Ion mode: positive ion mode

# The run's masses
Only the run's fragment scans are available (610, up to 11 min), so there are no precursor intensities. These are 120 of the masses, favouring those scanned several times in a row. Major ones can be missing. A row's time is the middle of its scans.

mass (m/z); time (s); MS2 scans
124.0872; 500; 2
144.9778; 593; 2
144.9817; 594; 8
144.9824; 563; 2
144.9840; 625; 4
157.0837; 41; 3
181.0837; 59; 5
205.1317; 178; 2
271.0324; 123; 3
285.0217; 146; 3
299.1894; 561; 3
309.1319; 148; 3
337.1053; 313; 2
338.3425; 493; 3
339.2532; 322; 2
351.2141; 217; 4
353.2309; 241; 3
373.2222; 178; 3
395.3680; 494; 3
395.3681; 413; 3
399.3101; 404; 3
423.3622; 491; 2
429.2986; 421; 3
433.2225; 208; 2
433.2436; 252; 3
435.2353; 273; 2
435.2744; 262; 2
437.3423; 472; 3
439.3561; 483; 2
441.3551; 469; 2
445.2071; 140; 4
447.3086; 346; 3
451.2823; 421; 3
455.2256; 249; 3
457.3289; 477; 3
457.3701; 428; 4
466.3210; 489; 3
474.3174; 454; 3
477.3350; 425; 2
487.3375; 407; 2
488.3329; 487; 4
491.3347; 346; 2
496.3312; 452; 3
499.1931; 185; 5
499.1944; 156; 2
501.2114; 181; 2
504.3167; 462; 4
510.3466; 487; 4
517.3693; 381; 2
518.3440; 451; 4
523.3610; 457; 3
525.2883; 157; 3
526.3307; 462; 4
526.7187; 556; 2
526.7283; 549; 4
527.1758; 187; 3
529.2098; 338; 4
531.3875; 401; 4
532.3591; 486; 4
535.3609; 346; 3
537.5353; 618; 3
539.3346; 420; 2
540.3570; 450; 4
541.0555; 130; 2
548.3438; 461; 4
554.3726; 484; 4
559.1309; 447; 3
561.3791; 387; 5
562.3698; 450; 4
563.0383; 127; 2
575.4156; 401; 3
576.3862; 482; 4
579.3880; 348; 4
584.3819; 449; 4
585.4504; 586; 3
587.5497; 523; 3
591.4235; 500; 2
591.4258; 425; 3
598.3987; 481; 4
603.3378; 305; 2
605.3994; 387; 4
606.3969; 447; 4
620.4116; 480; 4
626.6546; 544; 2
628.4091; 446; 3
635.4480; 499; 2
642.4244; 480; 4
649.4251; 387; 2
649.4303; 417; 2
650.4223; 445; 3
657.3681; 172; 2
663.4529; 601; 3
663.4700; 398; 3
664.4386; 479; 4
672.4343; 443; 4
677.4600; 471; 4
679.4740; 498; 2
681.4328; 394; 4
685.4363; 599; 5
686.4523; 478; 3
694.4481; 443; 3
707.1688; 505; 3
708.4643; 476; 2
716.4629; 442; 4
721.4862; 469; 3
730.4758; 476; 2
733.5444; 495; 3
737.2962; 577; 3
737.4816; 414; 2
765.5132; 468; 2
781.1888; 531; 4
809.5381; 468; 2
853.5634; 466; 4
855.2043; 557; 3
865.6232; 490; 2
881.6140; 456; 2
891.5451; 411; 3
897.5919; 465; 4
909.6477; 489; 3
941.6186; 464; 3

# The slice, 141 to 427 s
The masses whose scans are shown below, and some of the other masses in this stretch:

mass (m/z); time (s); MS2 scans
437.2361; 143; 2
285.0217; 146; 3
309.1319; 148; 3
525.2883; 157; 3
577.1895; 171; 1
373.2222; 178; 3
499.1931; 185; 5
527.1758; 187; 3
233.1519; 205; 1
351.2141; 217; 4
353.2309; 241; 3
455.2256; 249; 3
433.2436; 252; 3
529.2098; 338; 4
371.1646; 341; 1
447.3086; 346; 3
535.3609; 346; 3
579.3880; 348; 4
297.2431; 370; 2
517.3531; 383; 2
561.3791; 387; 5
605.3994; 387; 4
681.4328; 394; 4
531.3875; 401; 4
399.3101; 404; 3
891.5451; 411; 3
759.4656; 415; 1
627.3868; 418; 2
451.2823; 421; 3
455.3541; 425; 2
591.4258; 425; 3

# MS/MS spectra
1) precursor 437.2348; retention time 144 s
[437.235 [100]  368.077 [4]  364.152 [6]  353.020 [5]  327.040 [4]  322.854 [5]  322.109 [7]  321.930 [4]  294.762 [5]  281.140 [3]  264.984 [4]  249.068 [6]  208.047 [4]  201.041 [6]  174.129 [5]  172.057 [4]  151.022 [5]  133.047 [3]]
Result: Ion formula C18H38NaO10+; adduct and structure open. This ion alone may not settle the call.

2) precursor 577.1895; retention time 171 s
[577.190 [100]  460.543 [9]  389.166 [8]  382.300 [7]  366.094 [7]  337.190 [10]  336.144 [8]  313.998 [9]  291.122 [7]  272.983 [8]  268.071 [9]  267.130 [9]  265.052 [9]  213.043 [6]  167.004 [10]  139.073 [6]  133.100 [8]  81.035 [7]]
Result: Ion formula C26H34NaO13+; adduct and structure open. This ion alone may not settle the call.

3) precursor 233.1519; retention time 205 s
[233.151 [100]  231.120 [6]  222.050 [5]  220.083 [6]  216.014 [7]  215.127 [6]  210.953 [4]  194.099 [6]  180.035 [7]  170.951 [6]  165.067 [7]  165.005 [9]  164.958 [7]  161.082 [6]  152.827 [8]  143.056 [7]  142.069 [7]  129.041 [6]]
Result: Ion formula probably C13H22NaO2+. This ion alone may not settle the call.

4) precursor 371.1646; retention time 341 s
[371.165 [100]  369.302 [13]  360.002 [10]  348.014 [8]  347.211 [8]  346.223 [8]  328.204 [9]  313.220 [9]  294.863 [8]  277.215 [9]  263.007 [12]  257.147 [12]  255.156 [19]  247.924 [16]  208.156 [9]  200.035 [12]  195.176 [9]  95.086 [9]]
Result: Ion formula probably C25H23O3+. May be an in-source fragment.

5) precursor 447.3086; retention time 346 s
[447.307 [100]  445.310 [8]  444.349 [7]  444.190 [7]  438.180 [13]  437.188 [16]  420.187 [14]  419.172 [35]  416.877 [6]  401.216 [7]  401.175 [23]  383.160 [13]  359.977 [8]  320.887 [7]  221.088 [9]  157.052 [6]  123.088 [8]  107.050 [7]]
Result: Small ions: 107.050 C7H7O+.

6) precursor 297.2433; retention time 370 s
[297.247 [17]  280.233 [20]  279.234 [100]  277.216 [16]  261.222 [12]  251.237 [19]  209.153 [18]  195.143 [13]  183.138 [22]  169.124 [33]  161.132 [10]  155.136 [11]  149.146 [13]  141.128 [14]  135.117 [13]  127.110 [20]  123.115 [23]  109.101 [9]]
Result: Ion formula probably C18H33O3+.

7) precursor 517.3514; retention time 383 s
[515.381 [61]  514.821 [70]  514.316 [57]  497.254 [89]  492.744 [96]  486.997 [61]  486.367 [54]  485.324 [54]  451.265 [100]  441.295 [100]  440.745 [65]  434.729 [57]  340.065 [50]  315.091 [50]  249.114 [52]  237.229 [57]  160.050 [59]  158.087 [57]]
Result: Ion formula probably C31H49O6+.

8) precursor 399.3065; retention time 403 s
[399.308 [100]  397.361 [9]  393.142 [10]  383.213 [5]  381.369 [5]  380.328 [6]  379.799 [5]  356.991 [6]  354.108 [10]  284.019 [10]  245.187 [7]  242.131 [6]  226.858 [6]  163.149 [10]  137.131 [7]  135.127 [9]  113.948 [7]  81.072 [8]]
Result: Ion formula probably C21H44NaO5+. This ion alone may not settle the call.

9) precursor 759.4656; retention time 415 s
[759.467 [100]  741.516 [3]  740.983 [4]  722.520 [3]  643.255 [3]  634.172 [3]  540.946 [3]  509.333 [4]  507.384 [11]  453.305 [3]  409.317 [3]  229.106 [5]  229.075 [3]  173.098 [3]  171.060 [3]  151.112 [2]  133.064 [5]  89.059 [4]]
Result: Small ions: 151.112 C10H15O+, 89.059 C4H9O2+. Possible markers: 89.059 (polyethylene glycol unit).

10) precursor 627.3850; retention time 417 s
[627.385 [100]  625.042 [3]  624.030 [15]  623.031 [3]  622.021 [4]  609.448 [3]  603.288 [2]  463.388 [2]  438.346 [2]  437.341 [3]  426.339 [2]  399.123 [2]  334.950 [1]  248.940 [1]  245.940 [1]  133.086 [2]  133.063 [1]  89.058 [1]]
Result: Small ions: 133.086 C6H13O3+. Possible markers: 133.086 (polyethylene glycol unit).

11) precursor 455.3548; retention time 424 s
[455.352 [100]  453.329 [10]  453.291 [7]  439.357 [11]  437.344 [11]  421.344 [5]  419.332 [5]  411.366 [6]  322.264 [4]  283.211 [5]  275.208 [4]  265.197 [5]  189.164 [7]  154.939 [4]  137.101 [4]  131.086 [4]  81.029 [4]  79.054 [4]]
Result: Neutral losses: H2O to 437.344, 2 H2O to 419.332. Small ions: 79.054 C6H7+.

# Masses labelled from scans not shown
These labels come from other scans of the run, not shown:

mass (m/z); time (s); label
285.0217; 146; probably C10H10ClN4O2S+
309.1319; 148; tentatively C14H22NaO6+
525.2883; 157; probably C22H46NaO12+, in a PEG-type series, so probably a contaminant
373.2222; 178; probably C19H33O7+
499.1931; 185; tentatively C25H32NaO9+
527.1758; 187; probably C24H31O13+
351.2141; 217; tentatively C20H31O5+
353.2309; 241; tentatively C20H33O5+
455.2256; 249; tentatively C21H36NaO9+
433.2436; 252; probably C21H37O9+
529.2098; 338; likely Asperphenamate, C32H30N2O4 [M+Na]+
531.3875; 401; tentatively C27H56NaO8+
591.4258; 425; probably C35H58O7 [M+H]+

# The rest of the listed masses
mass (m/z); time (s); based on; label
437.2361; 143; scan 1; probably C18H38NaO10+, in a PEG-type series, so probably a contaminant
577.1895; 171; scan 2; probably C26H34NaO13+
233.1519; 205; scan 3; tentatively C13H22NaO2+
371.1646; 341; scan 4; tentatively C25H23O3+
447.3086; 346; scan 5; no label
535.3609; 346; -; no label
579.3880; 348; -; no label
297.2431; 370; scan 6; tentatively C18H33O3+
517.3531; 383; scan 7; tentatively C31H49O6+
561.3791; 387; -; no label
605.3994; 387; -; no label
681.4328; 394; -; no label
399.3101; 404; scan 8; tentatively C21H44NaO5+
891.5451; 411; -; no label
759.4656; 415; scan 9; no label
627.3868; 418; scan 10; no label
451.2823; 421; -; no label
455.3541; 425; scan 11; no label